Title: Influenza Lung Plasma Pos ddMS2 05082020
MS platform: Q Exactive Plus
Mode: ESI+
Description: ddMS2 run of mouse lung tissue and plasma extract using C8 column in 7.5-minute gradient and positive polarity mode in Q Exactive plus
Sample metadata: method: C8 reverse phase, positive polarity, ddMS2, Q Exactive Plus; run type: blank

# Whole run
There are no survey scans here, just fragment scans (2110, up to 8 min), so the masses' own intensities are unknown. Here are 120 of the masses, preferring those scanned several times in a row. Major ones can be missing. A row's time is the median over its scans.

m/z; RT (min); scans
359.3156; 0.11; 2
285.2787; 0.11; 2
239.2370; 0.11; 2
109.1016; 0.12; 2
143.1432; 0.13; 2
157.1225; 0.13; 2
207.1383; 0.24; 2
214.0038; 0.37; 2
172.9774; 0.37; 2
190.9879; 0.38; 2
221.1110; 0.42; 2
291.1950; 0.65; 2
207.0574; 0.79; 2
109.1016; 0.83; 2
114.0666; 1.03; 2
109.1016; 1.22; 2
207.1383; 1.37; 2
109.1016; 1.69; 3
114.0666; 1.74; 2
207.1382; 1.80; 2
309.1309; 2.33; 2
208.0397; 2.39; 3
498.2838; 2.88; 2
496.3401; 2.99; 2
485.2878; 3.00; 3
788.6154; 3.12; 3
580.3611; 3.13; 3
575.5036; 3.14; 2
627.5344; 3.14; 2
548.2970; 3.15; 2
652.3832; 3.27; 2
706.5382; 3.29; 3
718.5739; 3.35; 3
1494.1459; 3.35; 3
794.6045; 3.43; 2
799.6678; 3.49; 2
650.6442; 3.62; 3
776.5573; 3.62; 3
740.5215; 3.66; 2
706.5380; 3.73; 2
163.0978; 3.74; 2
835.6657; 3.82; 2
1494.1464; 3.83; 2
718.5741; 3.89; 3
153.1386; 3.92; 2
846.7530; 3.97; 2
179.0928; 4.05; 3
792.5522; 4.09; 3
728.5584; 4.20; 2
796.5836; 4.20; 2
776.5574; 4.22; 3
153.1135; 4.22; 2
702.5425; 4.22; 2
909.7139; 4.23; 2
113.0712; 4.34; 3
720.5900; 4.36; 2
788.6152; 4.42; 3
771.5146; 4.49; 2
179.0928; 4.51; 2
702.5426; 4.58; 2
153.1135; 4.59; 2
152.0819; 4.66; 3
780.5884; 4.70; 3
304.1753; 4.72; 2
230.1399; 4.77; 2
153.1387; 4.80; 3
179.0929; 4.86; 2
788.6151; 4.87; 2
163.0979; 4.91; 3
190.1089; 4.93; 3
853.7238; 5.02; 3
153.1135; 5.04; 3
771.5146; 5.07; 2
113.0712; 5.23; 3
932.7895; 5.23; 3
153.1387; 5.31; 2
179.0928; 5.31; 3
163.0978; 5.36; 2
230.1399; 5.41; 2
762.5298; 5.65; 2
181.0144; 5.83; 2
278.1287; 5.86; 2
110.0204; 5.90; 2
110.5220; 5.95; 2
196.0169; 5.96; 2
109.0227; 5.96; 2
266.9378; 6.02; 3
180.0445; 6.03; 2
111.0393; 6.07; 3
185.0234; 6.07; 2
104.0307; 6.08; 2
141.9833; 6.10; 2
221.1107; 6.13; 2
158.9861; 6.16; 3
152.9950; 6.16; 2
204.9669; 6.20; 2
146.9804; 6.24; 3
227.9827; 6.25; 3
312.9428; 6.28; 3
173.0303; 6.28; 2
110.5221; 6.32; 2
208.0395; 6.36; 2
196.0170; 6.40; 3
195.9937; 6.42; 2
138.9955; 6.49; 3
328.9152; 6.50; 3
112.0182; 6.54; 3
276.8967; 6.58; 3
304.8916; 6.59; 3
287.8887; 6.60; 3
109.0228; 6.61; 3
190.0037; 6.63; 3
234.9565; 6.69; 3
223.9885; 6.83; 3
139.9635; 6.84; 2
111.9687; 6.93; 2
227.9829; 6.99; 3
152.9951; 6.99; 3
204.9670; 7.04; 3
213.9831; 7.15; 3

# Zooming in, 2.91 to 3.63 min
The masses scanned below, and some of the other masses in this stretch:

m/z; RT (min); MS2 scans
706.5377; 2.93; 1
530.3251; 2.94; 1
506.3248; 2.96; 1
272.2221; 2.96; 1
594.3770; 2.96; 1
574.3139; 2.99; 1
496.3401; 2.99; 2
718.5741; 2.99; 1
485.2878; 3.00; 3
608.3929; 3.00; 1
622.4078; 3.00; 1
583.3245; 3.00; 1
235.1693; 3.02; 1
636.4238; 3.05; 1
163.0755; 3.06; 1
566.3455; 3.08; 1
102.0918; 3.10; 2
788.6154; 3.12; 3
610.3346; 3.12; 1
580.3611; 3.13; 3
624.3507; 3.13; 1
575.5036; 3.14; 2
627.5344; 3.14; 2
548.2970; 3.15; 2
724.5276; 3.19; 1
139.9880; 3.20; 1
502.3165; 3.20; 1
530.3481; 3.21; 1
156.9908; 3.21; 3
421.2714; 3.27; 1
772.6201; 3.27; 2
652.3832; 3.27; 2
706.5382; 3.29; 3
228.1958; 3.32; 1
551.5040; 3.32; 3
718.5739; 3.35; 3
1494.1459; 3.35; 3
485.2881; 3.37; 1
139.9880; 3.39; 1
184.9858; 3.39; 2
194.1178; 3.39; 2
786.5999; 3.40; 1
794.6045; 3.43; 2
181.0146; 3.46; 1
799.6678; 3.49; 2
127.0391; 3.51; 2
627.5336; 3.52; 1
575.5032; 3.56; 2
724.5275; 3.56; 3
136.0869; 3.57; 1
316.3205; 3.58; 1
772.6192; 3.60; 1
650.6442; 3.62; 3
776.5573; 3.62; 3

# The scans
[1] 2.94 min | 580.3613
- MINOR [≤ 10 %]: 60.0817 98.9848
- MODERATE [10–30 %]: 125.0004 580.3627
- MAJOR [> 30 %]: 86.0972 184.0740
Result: Ion C28H55NO9P+, likely [M+H]+ of C28H54NO9P; structure open. (p = 0.79).
Peaks:
  m/z 580.3627 C28H55NO9P+ (precursor)
  m/z 184.0740 C5H15NO4P+
  m/z 125.0004 C2H6O4P+
  m/z 86.0972 C5H12N+
  m/z 60.0817 C3H10N+

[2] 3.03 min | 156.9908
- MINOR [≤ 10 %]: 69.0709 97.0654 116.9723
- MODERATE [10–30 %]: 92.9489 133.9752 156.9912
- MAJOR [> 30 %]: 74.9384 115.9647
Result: Reads as inorganic or metal-containing ion. (p = 0.80)

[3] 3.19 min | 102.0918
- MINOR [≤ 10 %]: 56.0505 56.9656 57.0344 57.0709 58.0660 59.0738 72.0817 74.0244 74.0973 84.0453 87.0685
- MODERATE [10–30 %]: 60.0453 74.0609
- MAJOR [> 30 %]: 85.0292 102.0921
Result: Tentative composition C5H12NO+. (p = 0.87).
Peaks:
  m/z 102.0921 C5H12NO+ (precursor)
  m/z 74.0973 C4H12N+ (loss of CO)
  m/z 74.0609 C3H8NO+ (loss of C2H4)
  m/z 60.0453 C2H6NO+ (loss of C3H6)
  m/z 58.0660 C3H8N+ (loss of C2H4O)
  m/z 57.0709 C4H9+ (loss of CH3NO)
  m/z 57.0344 C3H5O+ (loss of C2H7N)
  m/z 56.0505 C3H6N+ (loss of C2H6O)

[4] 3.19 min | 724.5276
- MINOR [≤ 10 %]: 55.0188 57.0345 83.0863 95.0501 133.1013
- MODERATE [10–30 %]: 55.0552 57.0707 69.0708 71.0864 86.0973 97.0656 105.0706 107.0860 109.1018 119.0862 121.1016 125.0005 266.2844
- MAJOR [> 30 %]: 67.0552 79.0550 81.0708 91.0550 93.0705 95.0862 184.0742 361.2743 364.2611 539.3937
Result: The ion is C41H75NO7P+. (p = 0.99).
Peaks:
  m/z 184.0742 C5H15NO4P+
  m/z 133.1013 C10H13+
  m/z 125.0005 C2H6O4P+
  m/z 121.1016 C9H13+
  m/z 119.0862 C9H11+
  m/z 109.1018 C8H13+
  m/z 107.0860 C8H11+
  m/z 105.0706 C8H9+
  m/z 97.0656 C6H9O+
  m/z 95.0862 C7H11+
  m/z 95.0501 C6H7O+
  m/z 93.0705 C7H9+
  m/z 91.0550 C7H7+
  m/z 86.0973 C5H12N+
  m/z 83.0863 C6H11+
  m/z 81.0708 C6H9+
  m/z 79.0550 C6H7+
  m/z 71.0864 C5H11+
  m/z 69.0708 C5H9+
  m/z 67.0552 C5H7+
  m/z 57.0707 C4H9+
  m/z 57.0345 C3H5O+
  m/z 55.0552 C4H7+
  m/z 55.0188 C3H3O+

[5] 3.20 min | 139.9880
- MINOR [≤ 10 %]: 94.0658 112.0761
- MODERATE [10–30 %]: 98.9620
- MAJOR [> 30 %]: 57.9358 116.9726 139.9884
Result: Reads as inorganic or metal-containing ion. (p = 0.80)

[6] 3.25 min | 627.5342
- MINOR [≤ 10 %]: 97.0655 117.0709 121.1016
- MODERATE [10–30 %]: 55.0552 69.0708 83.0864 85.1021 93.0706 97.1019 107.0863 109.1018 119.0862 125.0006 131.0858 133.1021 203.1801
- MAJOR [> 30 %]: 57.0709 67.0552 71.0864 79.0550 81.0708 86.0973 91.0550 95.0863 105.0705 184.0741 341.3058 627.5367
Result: Low-mass fragments fit 133.1021 C10H13+, 131.0858 C10H11+, 121.1016 C9H13+, 119.0862 C9H11+, 117.0709 C9H9+, 109.1018 C8H13+, 107.0863 C8H11+, 105.0705 C8H9+, 97.1019 C7H13+, 97.0655 C6H9O+, 95.0863 C7H11+, 93.0706 C7H9+, 91.0550 C7H7+, 86.0973 C5H12N+, 85.1021 C6H13+, 83.0864 C6H11+, 81.0708 C6H9+, 79.0550 C6H7+, 71.0864 C5H11+, 69.0708 C5H9+, 67.0552 C5H7+. No formula scored well. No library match.

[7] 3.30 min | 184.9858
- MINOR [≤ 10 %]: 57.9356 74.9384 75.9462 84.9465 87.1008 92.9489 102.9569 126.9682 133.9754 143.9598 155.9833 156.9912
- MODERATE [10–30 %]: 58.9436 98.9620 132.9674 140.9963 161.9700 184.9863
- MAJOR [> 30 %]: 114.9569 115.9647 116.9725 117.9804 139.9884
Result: Reads as inorganic or metal-containing ion. (p = 0.80)

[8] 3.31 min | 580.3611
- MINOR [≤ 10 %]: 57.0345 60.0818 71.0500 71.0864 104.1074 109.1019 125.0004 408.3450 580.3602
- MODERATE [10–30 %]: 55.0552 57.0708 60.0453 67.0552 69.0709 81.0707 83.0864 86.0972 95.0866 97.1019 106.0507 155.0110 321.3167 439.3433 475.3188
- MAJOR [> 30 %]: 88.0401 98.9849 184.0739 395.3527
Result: The ion is C28H55NO9P+. (p = 1.00).
Peaks:
  m/z 580.3602 C28H55NO9P+ (precursor)
  m/z 439.3433 C26H47O5+
  m/z 321.3167 C22H41O+
  m/z 184.0739 C5H15NO4P+
  m/z 155.0110 C3H8O5P+
  m/z 125.0004 C2H6O4P+
  m/z 109.1019 C8H13+
  m/z 106.0507 C3H8NO3+
  m/z 104.1074 C5H14NO+
  m/z 98.9849 H4O4P+
  m/z 97.1019 C7H13+
  m/z 95.0866 C7H11+
  m/z 88.0401 C3H6NO2+
  m/z 86.0972 C5H12N+
  m/z 83.0864 C6H11+
  m/z 81.0707 C6H9+
  m/z 71.0864 C5H11+
  m/z 71.0500 C4H7O+
  m/z 69.0709 C5H9+
  m/z 67.0552 C5H7+
  m/z 60.0818 C3H10N+
  m/z 60.0453 C2H6NO+
  m/z 57.0708 C4H9+
  m/z 57.0345 C3H5O+
  m/z 55.0552 C4H7+

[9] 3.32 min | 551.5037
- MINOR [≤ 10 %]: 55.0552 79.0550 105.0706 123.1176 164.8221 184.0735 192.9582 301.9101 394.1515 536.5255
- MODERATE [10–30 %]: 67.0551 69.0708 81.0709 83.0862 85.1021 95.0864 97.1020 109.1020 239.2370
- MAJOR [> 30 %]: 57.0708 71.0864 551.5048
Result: Tentative composition C35H67O4+.
Peaks:
  m/z 551.5048 C35H67O4+ (precursor)
  m/z 123.1176 C9H15+
  m/z 109.1020 C8H13+
  m/z 105.0706 C8H9+
  m/z 97.1020 C7H13+
  m/z 95.0864 C7H11+
  m/z 85.1021 C6H13+
  m/z 83.0862 C6H11+
  m/z 81.0709 C6H9+
  m/z 79.0550 C6H7+
  m/z 71.0864 C5H11+
  m/z 69.0708 C5H9+
  m/z 67.0551 C5H7+
  m/z 57.0708 C4H9+
  m/z 55.0552 C4H7+

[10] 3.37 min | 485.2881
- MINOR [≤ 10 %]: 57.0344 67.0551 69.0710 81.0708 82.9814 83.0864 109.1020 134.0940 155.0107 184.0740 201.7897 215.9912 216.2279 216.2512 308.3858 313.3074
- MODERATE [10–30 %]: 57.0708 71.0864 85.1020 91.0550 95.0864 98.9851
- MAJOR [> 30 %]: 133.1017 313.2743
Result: The ion is C22H46O9P+. (p = 0.99). Likely class: Glycerophospholipids.
Peaks:
  m/z 155.0107 C3H8O5P+
  m/z 133.1017 C10H13+
  m/z 109.1020 C8H13+
  m/z 98.9851 H4O4P+
  m/z 95.0864 C7H11+
  m/z 91.0550 C7H7+
  m/z 85.1020 C6H13+
  m/z 83.0864 C6H11+
  m/z 81.0708 C6H9+
  m/z 71.0864 C5H11+
  m/z 69.0710 C5H9+
  m/z 67.0551 C5H7+
  m/z 57.0708 C4H9+
  m/z 57.0344 C3H5O+

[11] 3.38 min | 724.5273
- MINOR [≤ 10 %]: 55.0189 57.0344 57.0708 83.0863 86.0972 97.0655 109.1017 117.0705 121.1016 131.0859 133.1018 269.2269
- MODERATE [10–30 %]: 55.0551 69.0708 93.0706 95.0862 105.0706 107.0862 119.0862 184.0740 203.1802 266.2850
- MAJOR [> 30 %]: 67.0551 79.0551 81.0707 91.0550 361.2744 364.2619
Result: The ion is C41H75NO7P+. (p = 1.00).
Peaks:
  m/z 364.2619 C22H36O4+•
  m/z 266.2850 C18H36N+
  m/z 203.1802 C15H23+
  m/z 184.0740 C5H15NO4P+
  m/z 133.1018 C10H13+
  m/z 131.0859 C10H11+
  m/z 121.1016 C9H13+
  m/z 119.0862 C9H11+
  m/z 117.0705 C9H9+
  m/z 109.1017 C8H13+
  m/z 107.0862 C8H11+
  m/z 105.0706 C8H9+
  m/z 97.0655 C6H9O+
  m/z 95.0862 C7H11+
  m/z 93.0706 C7H9+
  m/z 91.0550 C7H7+
  m/z 86.0972 C5H12N+
  m/z 83.0863 C6H11+
  m/z 81.0707 C6H9+
  m/z 79.0551 C6H7+
  m/z 69.0708 C5H9+
  m/z 67.0551 C5H7+
  m/z 57.0708 C4H9+
  m/z 57.0344 C3H5O+
  m/z 55.0551 C4H7+
  m/z 55.0189 C3H3O+

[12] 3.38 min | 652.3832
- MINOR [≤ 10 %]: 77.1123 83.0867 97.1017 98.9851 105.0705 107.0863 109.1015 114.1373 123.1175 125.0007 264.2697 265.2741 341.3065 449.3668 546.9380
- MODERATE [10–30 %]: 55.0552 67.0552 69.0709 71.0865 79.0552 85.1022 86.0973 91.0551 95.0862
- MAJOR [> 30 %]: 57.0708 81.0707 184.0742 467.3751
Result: A weak lead: PS 25:1;O, C31H58NO11P, [M+H]+. (p = 0.85).
Peaks:
  m/z 467.3751 C28H51O5+
  m/z 449.3668 C28H49O4+
  m/z 341.3065 C21H41O3+
  m/z 264.2697 C18H34N+
  m/z 184.0742 C5H15NO4P+
  m/z 125.0007 C2H6O4P+
  m/z 123.1175 C9H15+
  m/z 109.1015 C8H13+
  m/z 107.0863 C8H11+
  m/z 105.0705 C8H9+
  m/z 98.9851 H4O4P+
  m/z 97.1017 C7H13+
  m/z 95.0862 C7H11+
  m/z 91.0551 C7H7+
  m/z 86.0973 C5H12N+
  m/z 85.1022 C6H13+
  m/z 83.0867 C6H11+
  m/z 81.0707 C6H9+
  m/z 79.0552 C6H7+
  m/z 71.0865 C5H11+
  m/z 69.0709 C5H9+
  m/z 67.0552 C5H7+
  m/z 57.0708 C4H9+
  m/z 55.0552 C4H7+

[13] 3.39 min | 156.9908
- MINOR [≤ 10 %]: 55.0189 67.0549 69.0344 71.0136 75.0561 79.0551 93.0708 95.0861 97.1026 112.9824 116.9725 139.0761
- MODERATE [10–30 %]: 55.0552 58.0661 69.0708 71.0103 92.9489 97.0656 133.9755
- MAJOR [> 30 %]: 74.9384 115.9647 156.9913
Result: Reads as inorganic or metal-containing ion. (p = 0.80)

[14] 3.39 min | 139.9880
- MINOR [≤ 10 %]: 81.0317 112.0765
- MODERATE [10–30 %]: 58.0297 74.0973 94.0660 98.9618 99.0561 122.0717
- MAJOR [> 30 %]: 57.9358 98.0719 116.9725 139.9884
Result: Reads as inorganic or metal-containing ion. This scan alone may not settle the call. (p = 0.78)

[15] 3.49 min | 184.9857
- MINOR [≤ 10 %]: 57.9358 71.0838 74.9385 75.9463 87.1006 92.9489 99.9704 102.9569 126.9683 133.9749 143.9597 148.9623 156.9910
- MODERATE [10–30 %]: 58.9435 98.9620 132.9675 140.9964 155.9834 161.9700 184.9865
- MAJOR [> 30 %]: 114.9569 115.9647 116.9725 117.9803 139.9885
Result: Reads as inorganic or metal-containing ion. (p = 0.80)

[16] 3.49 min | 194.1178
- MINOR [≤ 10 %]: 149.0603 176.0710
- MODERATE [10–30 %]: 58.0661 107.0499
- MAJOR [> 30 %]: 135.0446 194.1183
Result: Ion C11H16NO2+, likely [M]+ of C11H16NO2; structure open. (p = 0.88).
Peaks:
  m/z 194.1183 C11H16NO2+ (precursor)
  m/z 135.0446 C8H7O2+ (loss of C3H9N)
  m/z 107.0499 C7H7O+ (loss of C4H9NO)
  m/z 58.0661 C3H8N+
Ranked candidates for C11H16NO2 [M]+:
  (4-carboxyphenyl)methyl-trimethylazanium, C[N+](C)(C)Cc1ccc(C(=O)O)cc1 (57%)
  (3-carboxyphenyl)methyl-trimethylazanium, C[N+](C)(C)Cc1cccc(C(=O)O)c1 (6%)
  none of these (37%)

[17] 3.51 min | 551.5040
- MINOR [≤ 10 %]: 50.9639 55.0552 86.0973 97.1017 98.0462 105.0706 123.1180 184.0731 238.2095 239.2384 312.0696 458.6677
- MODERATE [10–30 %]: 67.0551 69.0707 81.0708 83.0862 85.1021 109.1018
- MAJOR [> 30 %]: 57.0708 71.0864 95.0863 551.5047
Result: Tentative composition C35H67O4+.
Peaks:
  m/z 551.5047 C35H67O4+ (precursor)
  m/z 239.2384 C16H31O+
  m/z 123.1180 C9H15+
  m/z 109.1018 C8H13+
  m/z 105.0706 C8H9+
  m/z 97.1017 C7H13+
  m/z 95.0863 C7H11+
  m/z 85.1021 C6H13+
  m/z 83.0862 C6H11+
  m/z 81.0708 C6H9+
  m/z 71.0864 C5H11+
  m/z 69.0707 C5H9+
  m/z 67.0551 C5H7+
  m/z 57.0708 C4H9+
  m/z 55.0552 C4H7+

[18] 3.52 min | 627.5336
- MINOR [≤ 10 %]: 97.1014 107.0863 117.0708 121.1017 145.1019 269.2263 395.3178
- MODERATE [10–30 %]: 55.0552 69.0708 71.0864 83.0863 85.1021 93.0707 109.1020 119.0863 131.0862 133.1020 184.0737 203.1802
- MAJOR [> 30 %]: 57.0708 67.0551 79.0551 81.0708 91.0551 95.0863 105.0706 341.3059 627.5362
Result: Tentative composition C41H71O4+. (p = 0.51).
Peaks:
  m/z 627.5362 C41H71O4+ (precursor)
  m/z 395.3178 C24H43O4+
  m/z 341.3059 C21H41O3+
  m/z 203.1802 C15H23+
  m/z 145.1019 C11H13+
  m/z 133.1020 C10H13+
  m/z 131.0862 C10H11+
  m/z 121.1017 C9H13+
  m/z 119.0863 C9H11+
  m/z 117.0708 C9H9+
  m/z 109.1020 C8H13+
  m/z 107.0863 C8H11+
  m/z 105.0706 C8H9+
  m/z 97.1014 C7H13+
  m/z 95.0863 C7H11+
  m/z 93.0707 C7H9+
  m/z 91.0551 C7H7+
  m/z 85.1021 C6H13+
  m/z 83.0863 C6H11+
  m/z 81.0708 C6H9+
  m/z 79.0551 C6H7+
  m/z 71.0864 C5H11+
  m/z 69.0708 C5H9+
  m/z 67.0551 C5H7+
  m/z 57.0708 C4H9+
  m/z 55.0552 C4H7+

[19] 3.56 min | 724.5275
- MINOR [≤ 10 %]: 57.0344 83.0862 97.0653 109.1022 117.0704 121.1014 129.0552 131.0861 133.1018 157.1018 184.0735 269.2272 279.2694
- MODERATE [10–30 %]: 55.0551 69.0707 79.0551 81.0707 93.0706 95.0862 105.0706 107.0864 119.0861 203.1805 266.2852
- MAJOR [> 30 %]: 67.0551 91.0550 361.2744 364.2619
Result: The ion is C41H75NO7P+. (p = 1.00).
Peaks:
  m/z 364.2619 C22H36O4+•
  m/z 279.2694 C19H35O+
  m/z 269.2272 C20H29+
  m/z 266.2852 C18H36N+
  m/z 203.1805 C15H23+
  m/z 184.0735 C5H15NO4P+
  m/z 157.1018 C12H13+
  m/z 133.1018 C10H13+
  m/z 131.0861 C10H11+
  m/z 129.0552 C6H9O3+
  m/z 121.1014 C9H13+
  m/z 119.0861 C9H11+
  m/z 117.0704 C9H9+
  m/z 109.1022 C8H13+
  m/z 107.0864 C8H11+
  m/z 105.0706 C8H9+
  m/z 97.0653 C6H9O+
  m/z 95.0862 C7H11+
  m/z 93.0706 C7H9+
  m/z 91.0550 C7H7+
  m/z 83.0862 C6H11+
  m/z 81.0707 C6H9+
  m/z 79.0551 C6H7+
  m/z 69.0707 C5H9+
  m/z 67.0551 C5H7+
  m/z 57.0344 C3H5O+
  m/z 55.0551 C4H7+

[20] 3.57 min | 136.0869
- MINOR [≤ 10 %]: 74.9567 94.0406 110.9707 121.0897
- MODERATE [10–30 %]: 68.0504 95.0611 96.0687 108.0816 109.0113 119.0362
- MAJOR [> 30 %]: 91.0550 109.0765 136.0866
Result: The ion is C7H10N3+.

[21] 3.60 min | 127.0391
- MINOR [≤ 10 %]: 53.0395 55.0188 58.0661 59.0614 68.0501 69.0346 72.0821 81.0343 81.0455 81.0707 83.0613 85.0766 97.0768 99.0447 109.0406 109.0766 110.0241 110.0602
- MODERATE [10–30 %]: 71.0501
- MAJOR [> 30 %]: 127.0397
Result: The ion is C6H7O3+.

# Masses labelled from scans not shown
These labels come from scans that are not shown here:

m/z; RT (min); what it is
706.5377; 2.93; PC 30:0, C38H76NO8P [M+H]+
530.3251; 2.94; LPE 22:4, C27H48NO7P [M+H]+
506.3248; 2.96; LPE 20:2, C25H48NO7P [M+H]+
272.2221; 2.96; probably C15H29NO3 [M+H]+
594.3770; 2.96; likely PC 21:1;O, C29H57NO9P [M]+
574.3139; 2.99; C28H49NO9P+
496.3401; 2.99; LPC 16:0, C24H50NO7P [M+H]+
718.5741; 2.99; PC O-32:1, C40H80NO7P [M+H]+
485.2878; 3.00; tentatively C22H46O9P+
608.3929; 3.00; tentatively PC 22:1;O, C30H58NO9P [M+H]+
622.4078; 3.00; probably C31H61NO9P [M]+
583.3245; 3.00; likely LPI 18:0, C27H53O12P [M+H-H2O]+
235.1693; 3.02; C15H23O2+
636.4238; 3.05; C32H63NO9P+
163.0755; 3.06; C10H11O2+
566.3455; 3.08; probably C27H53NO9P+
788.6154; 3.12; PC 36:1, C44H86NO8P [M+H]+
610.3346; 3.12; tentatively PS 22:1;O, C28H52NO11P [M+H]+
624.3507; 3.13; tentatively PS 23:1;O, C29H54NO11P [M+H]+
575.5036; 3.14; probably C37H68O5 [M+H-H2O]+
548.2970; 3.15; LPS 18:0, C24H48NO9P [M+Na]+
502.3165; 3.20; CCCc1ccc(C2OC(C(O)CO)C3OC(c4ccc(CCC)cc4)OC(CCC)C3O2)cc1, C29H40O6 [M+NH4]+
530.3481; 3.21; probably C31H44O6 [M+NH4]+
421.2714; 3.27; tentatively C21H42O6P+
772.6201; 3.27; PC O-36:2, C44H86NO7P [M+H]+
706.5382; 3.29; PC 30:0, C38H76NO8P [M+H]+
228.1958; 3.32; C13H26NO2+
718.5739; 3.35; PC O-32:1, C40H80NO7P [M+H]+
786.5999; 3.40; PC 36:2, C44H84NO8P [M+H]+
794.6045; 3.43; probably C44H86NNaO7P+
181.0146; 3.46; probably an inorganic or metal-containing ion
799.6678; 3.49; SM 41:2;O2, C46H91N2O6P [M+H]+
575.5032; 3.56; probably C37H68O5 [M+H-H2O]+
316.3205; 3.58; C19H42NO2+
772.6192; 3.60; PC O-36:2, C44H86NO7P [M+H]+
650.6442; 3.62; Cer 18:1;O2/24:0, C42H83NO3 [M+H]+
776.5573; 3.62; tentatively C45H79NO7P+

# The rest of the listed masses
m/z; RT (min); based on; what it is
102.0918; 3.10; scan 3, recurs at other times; tentatively C5H12NO+ (perhaps background, or a peak's tail)
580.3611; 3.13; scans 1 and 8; probably C28H54NO9P [M+H]+
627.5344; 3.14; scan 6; unassigned
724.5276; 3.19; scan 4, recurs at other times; C41H75NO7P+ (perhaps background, or a peak's tail)
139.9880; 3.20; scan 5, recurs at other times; probably an inorganic or metal-containing ion (perhaps background, or a peak's tail)
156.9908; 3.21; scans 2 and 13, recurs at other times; probably an inorganic or metal-containing ion (perhaps background, or a peak's tail)
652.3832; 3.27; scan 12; tentatively PS 25:1;O, C31H58NO11P [M+H]+
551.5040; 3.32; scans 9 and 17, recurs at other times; tentatively C35H67O4+ (perhaps background, or a peak's tail)
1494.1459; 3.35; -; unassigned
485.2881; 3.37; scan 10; C22H46O9P+
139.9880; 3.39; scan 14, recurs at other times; probably an inorganic or metal-containing ion (perhaps background, or a peak's tail)
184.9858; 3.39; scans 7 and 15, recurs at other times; probably an inorganic or metal-containing ion (perhaps background, or a peak's tail)
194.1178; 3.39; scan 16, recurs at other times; probably C11H16NO2 [M]+ (perhaps background, or a peak's tail)
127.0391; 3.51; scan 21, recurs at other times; probably C6H7O3+ (perhaps background, or a peak's tail)
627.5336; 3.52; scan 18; tentatively C41H71O4+
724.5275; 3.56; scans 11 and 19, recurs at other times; C41H75NO7P+ (perhaps background, or a peak's tail)
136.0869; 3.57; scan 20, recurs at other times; probably C7H10N3+ (perhaps background, or a peak's tail)